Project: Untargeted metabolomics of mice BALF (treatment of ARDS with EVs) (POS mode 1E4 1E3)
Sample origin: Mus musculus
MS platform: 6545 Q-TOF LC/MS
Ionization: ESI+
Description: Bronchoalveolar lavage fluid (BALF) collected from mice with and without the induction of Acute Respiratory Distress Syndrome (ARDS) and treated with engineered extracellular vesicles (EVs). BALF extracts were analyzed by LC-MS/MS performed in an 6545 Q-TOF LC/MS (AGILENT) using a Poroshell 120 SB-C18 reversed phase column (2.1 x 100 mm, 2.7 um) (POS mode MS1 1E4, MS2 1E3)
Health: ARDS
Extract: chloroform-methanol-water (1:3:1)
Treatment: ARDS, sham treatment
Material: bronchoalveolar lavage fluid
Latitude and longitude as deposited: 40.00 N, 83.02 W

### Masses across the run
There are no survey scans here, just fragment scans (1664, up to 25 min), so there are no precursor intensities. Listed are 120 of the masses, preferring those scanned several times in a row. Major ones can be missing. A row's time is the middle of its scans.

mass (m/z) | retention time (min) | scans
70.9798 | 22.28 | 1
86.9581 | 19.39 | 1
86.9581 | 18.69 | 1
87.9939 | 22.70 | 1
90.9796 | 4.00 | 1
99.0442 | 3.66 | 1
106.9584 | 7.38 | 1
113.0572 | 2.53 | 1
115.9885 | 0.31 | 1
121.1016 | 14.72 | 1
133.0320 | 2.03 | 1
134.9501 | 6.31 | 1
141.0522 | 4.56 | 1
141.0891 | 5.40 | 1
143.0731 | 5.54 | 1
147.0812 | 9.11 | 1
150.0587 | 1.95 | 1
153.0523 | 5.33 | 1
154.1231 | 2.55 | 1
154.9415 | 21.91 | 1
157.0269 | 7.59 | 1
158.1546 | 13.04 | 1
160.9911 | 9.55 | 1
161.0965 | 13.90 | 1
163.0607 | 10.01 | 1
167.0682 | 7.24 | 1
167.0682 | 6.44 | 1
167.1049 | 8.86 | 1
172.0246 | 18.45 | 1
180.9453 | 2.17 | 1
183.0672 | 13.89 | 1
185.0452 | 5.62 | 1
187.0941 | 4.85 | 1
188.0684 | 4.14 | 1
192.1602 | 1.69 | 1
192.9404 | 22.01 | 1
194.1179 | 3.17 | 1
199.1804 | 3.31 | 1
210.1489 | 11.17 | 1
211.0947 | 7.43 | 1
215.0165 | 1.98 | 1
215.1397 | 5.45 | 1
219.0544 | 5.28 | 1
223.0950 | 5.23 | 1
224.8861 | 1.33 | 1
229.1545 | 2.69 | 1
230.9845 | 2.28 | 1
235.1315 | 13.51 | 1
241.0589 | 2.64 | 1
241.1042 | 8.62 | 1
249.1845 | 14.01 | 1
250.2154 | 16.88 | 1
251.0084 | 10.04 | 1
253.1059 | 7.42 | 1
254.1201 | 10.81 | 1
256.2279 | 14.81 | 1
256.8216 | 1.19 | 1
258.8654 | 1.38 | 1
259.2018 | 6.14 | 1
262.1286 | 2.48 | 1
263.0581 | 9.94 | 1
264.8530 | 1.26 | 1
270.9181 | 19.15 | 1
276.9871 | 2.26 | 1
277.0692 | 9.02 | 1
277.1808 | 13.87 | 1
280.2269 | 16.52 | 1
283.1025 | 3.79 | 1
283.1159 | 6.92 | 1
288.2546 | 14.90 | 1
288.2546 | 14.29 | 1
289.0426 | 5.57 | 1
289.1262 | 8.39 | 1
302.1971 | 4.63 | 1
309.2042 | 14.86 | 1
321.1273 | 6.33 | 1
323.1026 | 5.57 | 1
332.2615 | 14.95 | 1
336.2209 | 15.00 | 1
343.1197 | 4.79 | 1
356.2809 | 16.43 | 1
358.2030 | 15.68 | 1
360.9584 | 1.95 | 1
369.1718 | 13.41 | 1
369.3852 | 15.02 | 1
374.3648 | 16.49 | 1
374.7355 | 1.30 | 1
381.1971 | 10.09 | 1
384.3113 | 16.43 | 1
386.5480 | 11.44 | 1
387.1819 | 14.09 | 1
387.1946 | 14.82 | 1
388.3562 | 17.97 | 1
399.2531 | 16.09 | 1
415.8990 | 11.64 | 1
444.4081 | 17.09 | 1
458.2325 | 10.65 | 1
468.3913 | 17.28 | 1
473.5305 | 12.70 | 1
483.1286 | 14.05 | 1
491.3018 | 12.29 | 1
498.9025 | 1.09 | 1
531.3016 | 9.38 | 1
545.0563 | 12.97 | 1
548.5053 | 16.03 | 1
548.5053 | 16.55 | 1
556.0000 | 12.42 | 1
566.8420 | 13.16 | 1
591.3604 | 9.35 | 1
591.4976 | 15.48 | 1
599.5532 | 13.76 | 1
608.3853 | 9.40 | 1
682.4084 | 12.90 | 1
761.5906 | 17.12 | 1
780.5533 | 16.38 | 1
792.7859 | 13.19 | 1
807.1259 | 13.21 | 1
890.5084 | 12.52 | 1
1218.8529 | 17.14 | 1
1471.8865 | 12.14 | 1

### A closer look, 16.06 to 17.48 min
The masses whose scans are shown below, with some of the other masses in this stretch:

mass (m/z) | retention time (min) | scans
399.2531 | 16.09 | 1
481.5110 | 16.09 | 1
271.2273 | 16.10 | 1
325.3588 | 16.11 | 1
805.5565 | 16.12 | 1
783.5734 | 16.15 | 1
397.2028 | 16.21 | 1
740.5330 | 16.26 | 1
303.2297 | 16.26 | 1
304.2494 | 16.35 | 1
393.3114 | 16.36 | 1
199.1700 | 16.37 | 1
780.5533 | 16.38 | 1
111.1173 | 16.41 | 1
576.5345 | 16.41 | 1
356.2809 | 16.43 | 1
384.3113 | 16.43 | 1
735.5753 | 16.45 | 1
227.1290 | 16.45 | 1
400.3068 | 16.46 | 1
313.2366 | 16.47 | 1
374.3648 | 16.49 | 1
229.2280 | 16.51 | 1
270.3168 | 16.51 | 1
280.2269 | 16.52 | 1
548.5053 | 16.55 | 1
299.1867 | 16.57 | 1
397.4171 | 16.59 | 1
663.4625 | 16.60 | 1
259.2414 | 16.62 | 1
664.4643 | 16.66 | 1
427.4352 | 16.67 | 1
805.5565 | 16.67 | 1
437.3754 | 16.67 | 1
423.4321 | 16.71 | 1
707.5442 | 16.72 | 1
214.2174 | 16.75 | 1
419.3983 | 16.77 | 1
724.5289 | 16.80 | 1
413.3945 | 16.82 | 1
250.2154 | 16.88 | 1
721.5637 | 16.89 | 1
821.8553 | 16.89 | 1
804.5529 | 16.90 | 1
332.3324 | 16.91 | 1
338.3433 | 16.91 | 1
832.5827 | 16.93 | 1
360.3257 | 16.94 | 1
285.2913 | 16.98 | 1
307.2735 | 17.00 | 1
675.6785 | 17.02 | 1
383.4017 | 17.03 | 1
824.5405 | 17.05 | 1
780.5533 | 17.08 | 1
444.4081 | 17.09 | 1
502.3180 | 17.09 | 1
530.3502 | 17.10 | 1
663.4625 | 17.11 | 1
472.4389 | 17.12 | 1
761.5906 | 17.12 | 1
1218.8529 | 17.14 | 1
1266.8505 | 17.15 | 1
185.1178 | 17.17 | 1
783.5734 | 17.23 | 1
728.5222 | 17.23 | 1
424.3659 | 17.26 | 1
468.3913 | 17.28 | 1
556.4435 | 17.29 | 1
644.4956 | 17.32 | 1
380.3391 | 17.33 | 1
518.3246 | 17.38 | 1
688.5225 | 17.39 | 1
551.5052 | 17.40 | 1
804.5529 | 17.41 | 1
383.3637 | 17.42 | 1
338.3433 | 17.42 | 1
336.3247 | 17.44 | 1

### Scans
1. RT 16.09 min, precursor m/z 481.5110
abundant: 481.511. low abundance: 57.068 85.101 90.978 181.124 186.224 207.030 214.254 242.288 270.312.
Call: Ion formula probably C31H65N2O+. This scan alone may not settle the call.

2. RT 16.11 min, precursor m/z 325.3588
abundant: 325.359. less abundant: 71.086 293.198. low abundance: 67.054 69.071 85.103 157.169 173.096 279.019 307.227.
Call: No confident match or formula.

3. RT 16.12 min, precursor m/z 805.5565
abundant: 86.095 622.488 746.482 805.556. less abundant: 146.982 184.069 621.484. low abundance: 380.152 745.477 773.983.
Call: A weak lead: PC 36:4, C44H80NO8P, [M+Na]+. The selected precursor is its M+1 isotope peak. Estimated probability 0.66.

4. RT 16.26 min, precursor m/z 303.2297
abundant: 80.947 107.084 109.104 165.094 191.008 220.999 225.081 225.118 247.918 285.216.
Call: The ion is C18H32NaO2+. Another ion of the same compound would help confirm this. Much of the strong signal is not assigned to this ion.

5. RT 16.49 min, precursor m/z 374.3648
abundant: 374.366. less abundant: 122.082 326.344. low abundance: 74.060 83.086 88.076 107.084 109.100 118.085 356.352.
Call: Ion formula probably C22H48NO3+. Estimated probability 0.59.
Peak assignments:
- 374.366: C22H48NO3+ (precursor)
- 356.352: C22H46NO2+
- 326.344: C21H44NO+
- 122.082: C4H12NO3+
- 88.076: C4H10NO+
- 83.086: C6H11+
- 74.060: C3H8NO+

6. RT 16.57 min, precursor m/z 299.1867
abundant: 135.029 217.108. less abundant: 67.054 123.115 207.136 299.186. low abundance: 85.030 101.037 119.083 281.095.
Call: Ranked ion formulas (unconfirmed): C16H27O5+, score 0.50.

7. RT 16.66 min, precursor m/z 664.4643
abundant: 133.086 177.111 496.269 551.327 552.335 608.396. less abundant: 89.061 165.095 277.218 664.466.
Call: Ion formula probably C39H62N5O2S+. Estimated probability 0.58.
Chance of each structure for C39H61N5O2S [M+H]+:
- CCCCCCCCSc1nc(Nc2cc(C(C)(C)C)c(O)c(C(C)(C)C)c2)nc(Nc2cc(C(C)(C)C)c(O)c(C(C)(C)C)c2)n1 21%
- CCCCCCCCSc1nc(Nc2cc(C(C)CC)c(O)c(C(C)CC)c2)nc(Nc2cc(C(C)CC)c(O)c(C(C)CC)c2)n1 7%
- CCCCCCCCSc1nc(Nc2ccc(O)c(C(C)(C)C)c2C(C)(C)C)nc(Nc2ccc(O)c(C(C)(C)C)c2C(C)(C)C)n1 4%
- CCCCCCC(C)Sc1nc(Nc2cc(C(C)(C)C)c(O)c(C(C)(C)C)c2)nc(Nc2cc(C(C)(C)C)c(O)c(C(C)(C)C)c2)n1 4%
- none of these 64%
Peak assignments:
- 664.466: C39H62N5O2S+ (precursor)
- 608.396: C35H54N5O2S+
- 552.335: C31H46N5O2S+
- 551.327: C31H45N5O2S+•
- 165.095: C7H17O2S+

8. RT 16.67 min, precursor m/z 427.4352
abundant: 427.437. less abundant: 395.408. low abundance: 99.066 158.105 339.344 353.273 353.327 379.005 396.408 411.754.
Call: Mass differences fit CH4O to 395.408.

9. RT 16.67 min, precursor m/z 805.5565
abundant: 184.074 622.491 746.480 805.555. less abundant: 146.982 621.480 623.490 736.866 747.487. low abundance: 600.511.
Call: Probably PC 36:4, C44H80NO8P, as [M+Na]+. The selected precursor is its M+1 isotope peak. Estimated probability 0.71.

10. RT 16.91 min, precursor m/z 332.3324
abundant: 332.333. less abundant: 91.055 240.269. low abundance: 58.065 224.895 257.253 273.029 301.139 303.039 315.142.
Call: Likely Benzyl-dimethyl-tetradecylammonium, CCCCCCCCCCCCCC[N+](C)(C)Cc1ccccc1 or a close isomer (C23H42N, [M]+). Estimated probability 0.88. Class: Benzene and substituted derivatives.
Chance of each structure for C23H42N [M]+:
- Benzyl-dimethyl-tetradecylammonium, CCCCCCCCCCCCCC[N+](C)(C)Cc1ccccc1 39%
- none of these 61%
Peak assignments:
- 332.333: C23H42N+ (precursor)
- 240.269: C16H34N+
- 91.055: C7H7+
- 58.065: C3H8N+

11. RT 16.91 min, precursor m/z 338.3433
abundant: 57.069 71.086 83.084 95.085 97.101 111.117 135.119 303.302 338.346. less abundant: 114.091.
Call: Unassigned.

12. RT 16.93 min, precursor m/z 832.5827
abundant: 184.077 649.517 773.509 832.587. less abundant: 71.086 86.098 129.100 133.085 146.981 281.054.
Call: Probably PC 40:7, C48H82NO8P, as [M+H]+. Estimated probability 0.75.
Peak assignments:
- 832.587: C48H83NO8P+ (precursor)
- 773.509: C45H74O8P+
- 184.077: C12H10NO+
- 86.098: C5H12N+
- 71.086: C5H11+

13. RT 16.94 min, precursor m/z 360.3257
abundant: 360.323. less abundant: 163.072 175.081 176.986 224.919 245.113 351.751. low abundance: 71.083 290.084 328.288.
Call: The ion is C22H43NNaO+. Another ion of the same compound would help confirm this.

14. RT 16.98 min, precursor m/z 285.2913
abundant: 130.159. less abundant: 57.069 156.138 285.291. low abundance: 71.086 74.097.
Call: [M+H]+ of C17H36N2O, probably 1,1,3,3-Tetrabutylurea, CCCCN(CCCC)C(O)=[N+](CCCC)CCCC. Estimated probability 0.72.
Chance of each structure for C17H37N2O [M+H]+:
- 1,1,3,3-Tetrabutylurea, CCCCN(CCCC)C(O)=[N+](CCCC)CCCC 72%
- none of these 28%
Peak assignments:
- 285.291: C17H37N2O+ (precursor)
- 156.138: C9H18NO+
- 130.159: C8H20N+ (piece *N(CCCC)CCCC)
- 74.097: C4H12N+
- 57.069: C4H9+ (piece *CCCC)

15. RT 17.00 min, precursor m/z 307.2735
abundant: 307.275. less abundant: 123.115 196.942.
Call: Appears at about the same time as scan 14, and together they fit one molecule, C17H36N2O, as [M+H]+ there and [M+Na]+ here. That would make the ion C17H36N2NaO+.

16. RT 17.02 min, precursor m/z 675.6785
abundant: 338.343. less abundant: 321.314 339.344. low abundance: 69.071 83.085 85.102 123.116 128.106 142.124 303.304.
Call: A weak lead: FA 22:1 amide, C22H43NO, [2M+H]+. Another ion of the same compound would help confirm this. Estimated probability 0.82.
Peak assignments:
- 338.343: C22H44NO+
- 321.314: C22H41O+
- 303.304: C22H39+
- 142.124: C8H16NO+
- 128.106: C7H14NO+
- 85.102: C6H13+
- 83.085: C6H11+
- 69.071: C5H9+

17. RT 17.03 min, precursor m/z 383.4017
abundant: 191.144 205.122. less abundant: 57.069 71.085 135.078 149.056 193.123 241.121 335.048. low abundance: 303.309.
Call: No confident match or formula.

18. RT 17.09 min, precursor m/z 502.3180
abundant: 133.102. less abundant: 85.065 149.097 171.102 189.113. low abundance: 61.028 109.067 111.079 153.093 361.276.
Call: [M+NH4]+ of C29H40O6, probably CCCc1ccc(C2OC(C(O)CO)C3OC(c4ccc(CCC)cc4)OC(CCC)C3O2)cc1. Estimated probability 0.78. Class: Benzene and substituted derivatives.
Chance of each structure for C29H40O6 [M+NH4]+:
- CCCc1ccc(C2OC(C(O)CO)C3OC(c4ccc(CCC)cc4)OC(CCC)C3O2)cc1 78%
- none of these 22%
Peak assignments:
- 361.276: C23H37O3+
- 189.113: C9H17O4+
- 171.102: C9H15O3+
- 149.097: C10H13O+
- 133.102: C10H13+
- 85.065: C5H9O+
- 61.028: C2H5O2+

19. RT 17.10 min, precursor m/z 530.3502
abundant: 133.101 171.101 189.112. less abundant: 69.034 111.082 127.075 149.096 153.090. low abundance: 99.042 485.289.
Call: Likely formula C31H44O6 ([M+NH4]+, ion C31H48NO6+). Estimated probability 0.82.
Peak assignments:
- 485.289: C29H41O6+
- 189.112: C9H17O4+
- 171.101: C9H15O3+
- 153.090: C9H13O2+
- 149.096: C10H13O+
- 133.101: C10H13+
- 127.075: C7H11O2+
- 69.034: C4H5O+

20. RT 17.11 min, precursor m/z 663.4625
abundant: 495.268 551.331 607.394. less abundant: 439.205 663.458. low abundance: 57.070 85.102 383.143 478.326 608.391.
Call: Not annotated.

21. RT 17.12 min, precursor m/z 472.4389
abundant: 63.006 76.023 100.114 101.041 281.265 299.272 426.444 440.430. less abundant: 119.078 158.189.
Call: No annotation.

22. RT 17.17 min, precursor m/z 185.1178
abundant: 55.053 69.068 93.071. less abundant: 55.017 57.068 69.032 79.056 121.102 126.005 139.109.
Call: The ion is C10H17O3+. This scan alone may not settle the call.

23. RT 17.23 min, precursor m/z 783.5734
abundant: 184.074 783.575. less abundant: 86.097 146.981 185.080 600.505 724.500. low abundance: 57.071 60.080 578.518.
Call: Mass differences fit C3H9N to 724.500.

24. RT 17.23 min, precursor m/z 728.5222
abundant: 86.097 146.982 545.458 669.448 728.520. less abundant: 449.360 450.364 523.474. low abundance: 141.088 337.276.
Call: Likely formula C38H76NO8P ([M+Na]+, ion C38H76NNaO8P+). Estimated probability 0.71.
Peak assignments:
- 728.520: C38H76NNaO8P+ (precursor)
- 669.448: C35H67NaO8P+
- 523.474: C33H63O4+
- 146.982: C2H5NaO4P+
- 141.088: C6H14NaO2+
- 86.097: C5H12N+

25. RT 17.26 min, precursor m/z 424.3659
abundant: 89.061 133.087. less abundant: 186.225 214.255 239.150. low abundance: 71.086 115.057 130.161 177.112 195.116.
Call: Likely Laureth-5, CCCCCCCCCCCCOCCOCCOCCOCCOCCO or a close isomer (C22H46O6, [M+NH4]+). Estimated probability 0.75. Class: Organooxygen compounds.
Chance of each structure for C22H46O6 [M+NH4]+:
- Laureth-5, CCCCCCCCCCCCOCCOCCOCCOCCOCCO 47%
- CCCCCCCCCCC(C)OCCOCCOCCOCCOCCO 17%
- CCCCCCCCCC(CC)OCCOCCOCCOCCOCCO 9%
- CCCCCCCC(CCCC)OCCOCCOCCOCCOCCO 4%
- none of these 23%
Peak assignments:
- 239.150: C10H23O6+
- 71.086: C5H11+

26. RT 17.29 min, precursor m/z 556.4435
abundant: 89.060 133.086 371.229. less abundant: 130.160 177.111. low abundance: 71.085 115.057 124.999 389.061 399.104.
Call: Likely Octaethylene glycol monododecyl ether, CCCCCCCCCCCCOCCOCCOCCOCCOCCOCCOCCOCCO or a close isomer (C28H58O9, [M+NH4]+). Estimated probability 0.72.
Peak assignments:
- 371.229: C16H35O9+
- 177.111: C8H17O4+
- 133.086: C6H13O3+
- 89.060: C4H9O2+
- 71.085: C5H11+

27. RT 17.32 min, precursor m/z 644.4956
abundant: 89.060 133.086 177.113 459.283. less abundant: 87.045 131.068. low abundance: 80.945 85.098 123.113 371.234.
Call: Likely formula C32H66O11 ([M+NH4]+, ion C32H70NO11+). Estimated probability 0.86.
Chance of each structure for C32H66O11 [M+NH4]+:
- CCCCCCCCCCCCOCCOCCOCCOCCOCCOCCOCCOCCOCCOCCO 37%
- CC(C)CC(C)CC(CC(C)C)OCCOCCOCCOCCOCCOCCOCCOCCOCCOCCO 6%
- CCCCCCCCCCC(C)OCCOCCOCCOCCOCCOCCOCCOCCOCCOCCO (in silico) 4%
- none of these 53%
Peak assignments:
- 459.283: C20H43O11+
- 177.113: C8H17O4+
- 133.086: C6H13O3+
- 89.060: C4H9O2+
- 87.045: C4H7O2+

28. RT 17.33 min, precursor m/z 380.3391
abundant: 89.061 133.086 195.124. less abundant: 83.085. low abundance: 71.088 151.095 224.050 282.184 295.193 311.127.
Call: [M+NH4]+ of C20H42O5; a weak lead is 3,6,9,12-Tetraoxatetracosan-1-ol, CCCCCCCCCCCCOCCOCCOCCOCCO or something close to it. Estimated probability 0.68.
Peak assignments:
- 195.124: C8H19O5+
- 83.085: C6H11+

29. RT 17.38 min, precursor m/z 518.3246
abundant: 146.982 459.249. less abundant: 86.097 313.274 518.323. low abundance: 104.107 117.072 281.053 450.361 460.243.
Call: A weak lead: LPC 16:0, C24H50NO7P, [M+Na]+. Estimated probability 0.63.
Peak assignments:
- 518.323: C24H50NNaO7P+ (precursor)
- 459.249: C21H41NaO7P+
- 313.274: C19H37O3+
- 146.982: C2H5NaO4P+
- 104.107: C5H14NO+
- 86.097: C5H12N+

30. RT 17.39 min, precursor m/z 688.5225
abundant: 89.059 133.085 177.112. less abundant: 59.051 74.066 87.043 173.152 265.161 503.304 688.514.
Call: Likely formula C34H70O12 ([M+NH4]+, ion C34H74NO12+). Estimated probability 0.75.
Chance of each structure for C34H70O12 [M+NH4]+:
- CCCCCCCCCCCCOCCOCCOCCOCCOCCOCCOCCOCCOCCOCCOCCO 21%
- none of these 79%
Peak assignments:
- 688.514: C34H74NO12+ (precursor)
- 503.304: C22H47O12+
- 177.112: C8H17O4+
- 133.085: C6H13O3+
- 89.059: C4H9O2+
- 87.043: C4H7O2+

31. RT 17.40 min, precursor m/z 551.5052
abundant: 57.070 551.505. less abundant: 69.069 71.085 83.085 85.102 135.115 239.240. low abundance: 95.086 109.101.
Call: Ion formula probably C35H67O4+. Estimated probability 0.86.
Peak assignments:
- 551.505: C35H67O4+ (precursor)
- 109.101: C8H13+
- 95.086: C7H11+
- 85.102: C6H13+
- 83.085: C6H11+
- 71.085: C5H11+
- 57.070: C4H9+

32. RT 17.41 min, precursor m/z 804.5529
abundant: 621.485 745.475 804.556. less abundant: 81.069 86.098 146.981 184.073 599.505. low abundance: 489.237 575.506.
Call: Probably PC 38:7, C46H78NO8P, as [M+H]+. Estimated probability 0.75.
Peak assignments:
- 804.556: C46H79NO8P+ (precursor)
- 599.505: C39H67O4+
- 575.506: C37H67O4+
- 184.073: C5H15NO4P+

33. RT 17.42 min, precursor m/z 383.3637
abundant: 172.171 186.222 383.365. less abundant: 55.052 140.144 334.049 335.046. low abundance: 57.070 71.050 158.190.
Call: Ion formula probably C23H47N2O2+. Estimated probability 0.57.
Chance of each structure for C23H46N2O2 [M+H]+:
- COCN(CCOCN(C)C1CCC(C)CC1)C1CCC(C(C)(C)C)CC1 18%
- 2,2-dibutyl-N'-dodecylpropanediamide, CCCCCCCCCCCCNC(=O)C(CCCC)(CCCC)C(N)=O 7%
- none of these 75%
Peak assignments:
- 383.365: C23H47N2O2+ (precursor)
- 186.222: C12H28N+
- 172.171: C10H22NO+
- 158.190: C10H24N+
- 140.144: C9H18N+
- 71.050: C4H7O+
- 57.070: C4H9+

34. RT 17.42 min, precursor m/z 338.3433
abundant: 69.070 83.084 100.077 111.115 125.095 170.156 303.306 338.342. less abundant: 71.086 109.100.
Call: The ion is C22H44NO+. This scan alone may not settle the call.

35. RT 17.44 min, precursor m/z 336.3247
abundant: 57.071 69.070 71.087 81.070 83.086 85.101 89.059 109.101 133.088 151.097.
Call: A weak lead: FA 22:2 amide, C22H41NO, [M+H]+. This scan alone may not settle the call. Estimated probability 0.51.
Peak assignments:
- 109.101: C8H13+
- 85.101: C6H13+
- 83.086: C6H11+
- 81.070: C6H9+
- 71.087: C5H11+
- 69.070: C5H9+
- 57.071: C4H9+

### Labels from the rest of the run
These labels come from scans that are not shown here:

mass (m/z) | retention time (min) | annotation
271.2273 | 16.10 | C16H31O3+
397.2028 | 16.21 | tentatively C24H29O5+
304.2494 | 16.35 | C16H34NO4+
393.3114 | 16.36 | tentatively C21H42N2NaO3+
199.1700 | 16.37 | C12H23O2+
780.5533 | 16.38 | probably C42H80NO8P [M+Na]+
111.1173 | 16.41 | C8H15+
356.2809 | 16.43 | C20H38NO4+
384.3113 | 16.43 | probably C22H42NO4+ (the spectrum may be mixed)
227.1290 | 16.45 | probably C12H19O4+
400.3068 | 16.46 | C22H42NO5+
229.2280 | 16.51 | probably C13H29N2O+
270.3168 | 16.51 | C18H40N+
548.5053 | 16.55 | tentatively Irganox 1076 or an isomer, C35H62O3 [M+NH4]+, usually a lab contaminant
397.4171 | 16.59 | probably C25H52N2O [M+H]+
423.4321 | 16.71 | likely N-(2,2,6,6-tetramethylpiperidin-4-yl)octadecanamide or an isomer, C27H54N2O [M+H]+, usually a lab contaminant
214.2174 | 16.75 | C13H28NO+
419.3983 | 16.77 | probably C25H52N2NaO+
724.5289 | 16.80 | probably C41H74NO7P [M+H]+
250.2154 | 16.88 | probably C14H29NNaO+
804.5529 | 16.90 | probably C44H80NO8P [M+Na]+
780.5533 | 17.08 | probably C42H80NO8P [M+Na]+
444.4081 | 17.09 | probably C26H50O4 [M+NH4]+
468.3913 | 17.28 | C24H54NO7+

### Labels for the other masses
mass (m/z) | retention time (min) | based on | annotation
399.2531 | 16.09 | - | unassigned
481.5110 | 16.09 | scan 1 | tentatively C31H65N2O+
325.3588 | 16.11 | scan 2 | unassigned
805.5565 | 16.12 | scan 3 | perhaps an isotope peak of C44H80NNaO8P+
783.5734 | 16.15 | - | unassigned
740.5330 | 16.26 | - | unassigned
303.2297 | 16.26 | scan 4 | probably C18H32NaO2+ (the spectrum may be mixed)
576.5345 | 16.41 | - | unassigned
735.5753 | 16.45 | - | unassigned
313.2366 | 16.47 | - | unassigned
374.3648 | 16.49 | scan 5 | tentatively C22H48NO3+
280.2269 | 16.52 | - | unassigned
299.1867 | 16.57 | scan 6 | unassigned
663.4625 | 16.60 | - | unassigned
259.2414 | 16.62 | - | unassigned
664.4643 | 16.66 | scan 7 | tentatively C39H62N5O2S+
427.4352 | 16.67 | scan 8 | unassigned
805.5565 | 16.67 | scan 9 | perhaps an isotope peak of C44H80NNaO8P+
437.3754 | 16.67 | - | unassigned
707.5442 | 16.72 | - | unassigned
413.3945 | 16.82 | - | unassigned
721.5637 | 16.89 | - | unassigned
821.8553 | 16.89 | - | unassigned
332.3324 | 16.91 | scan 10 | likely Benzyl-dimethyl-tetradecylammonium or an isomer, C23H42N [M]+, usually a lab contaminant
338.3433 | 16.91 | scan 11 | unassigned
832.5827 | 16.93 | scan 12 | likely PC 40:7, C48H82NO8P [M+H]+
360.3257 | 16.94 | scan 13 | probably C22H43NNaO+
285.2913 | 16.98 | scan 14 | likely 1,1,3,3-Tetrabutylurea, C17H36N2O [M+H]+, usually a lab contaminant
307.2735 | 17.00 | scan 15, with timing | probably [M+Na]+ of the molecule that gives 285.2913 (likely 1,1,3,3-Tetrabutylurea), usually a lab contaminant
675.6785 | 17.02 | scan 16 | tentatively FA 22:1 amide, C22H43NO [2M+H]+, usually a lab contaminant
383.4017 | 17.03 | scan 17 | unassigned
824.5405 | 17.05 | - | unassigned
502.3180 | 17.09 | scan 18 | likely CCCc1ccc(C2OC(C(O)CO)C3OC(c4ccc(CCC)cc4)OC(CCC)C3O2)cc1, C29H40O6 [M+NH4]+
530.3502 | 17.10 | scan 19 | probably C31H44O6 [M+NH4]+
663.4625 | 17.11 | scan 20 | unassigned
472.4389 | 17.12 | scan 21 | unassigned
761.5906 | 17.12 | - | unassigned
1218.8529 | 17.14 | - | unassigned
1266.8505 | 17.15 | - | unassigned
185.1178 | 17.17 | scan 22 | probably C10H17O3+
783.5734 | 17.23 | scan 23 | unassigned
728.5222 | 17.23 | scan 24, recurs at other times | probably C38H76NO8P [M+Na]+ (perhaps background, or a peak's tail)
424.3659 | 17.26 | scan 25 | likely Laureth-5 or an isomer, C22H46O6 [M+NH4]+, usually a lab contaminant
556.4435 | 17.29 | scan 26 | likely Octaethylene glycol monododecyl ether or an isomer, C28H58O9 [M+NH4]+, usually a lab contaminant
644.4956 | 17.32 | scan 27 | probably C32H66O11 [M+NH4]+
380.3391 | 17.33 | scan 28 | tentatively 3,6,9,12-Tetraoxatetracosan-1-ol or an isomer, C20H42O5 [M+NH4]+, usually a lab contaminant
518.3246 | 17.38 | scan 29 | tentatively LPC 16:0, C24H50NO7P [M+Na]+
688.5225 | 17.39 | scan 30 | probably C34H70O12 [M+NH4]+
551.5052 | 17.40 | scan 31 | tentatively C35H67O4+
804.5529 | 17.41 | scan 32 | likely PC 38:7, C46H78NO8P [M+H]+
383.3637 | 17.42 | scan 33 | tentatively C23H47N2O2+
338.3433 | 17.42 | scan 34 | probably C22H44NO+
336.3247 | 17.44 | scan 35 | tentatively FA 22:2 amide, C22H41NO [M+H]+, usually a lab contaminant

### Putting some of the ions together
- At 16.98 min, 2 masses probably come from one molecule, likely 1,1,3,3-Tetrabutylurea (C17H36N2O), usually a lab contaminant: 285.2913 [M+H]+ and 307.2735 [M+Na]+.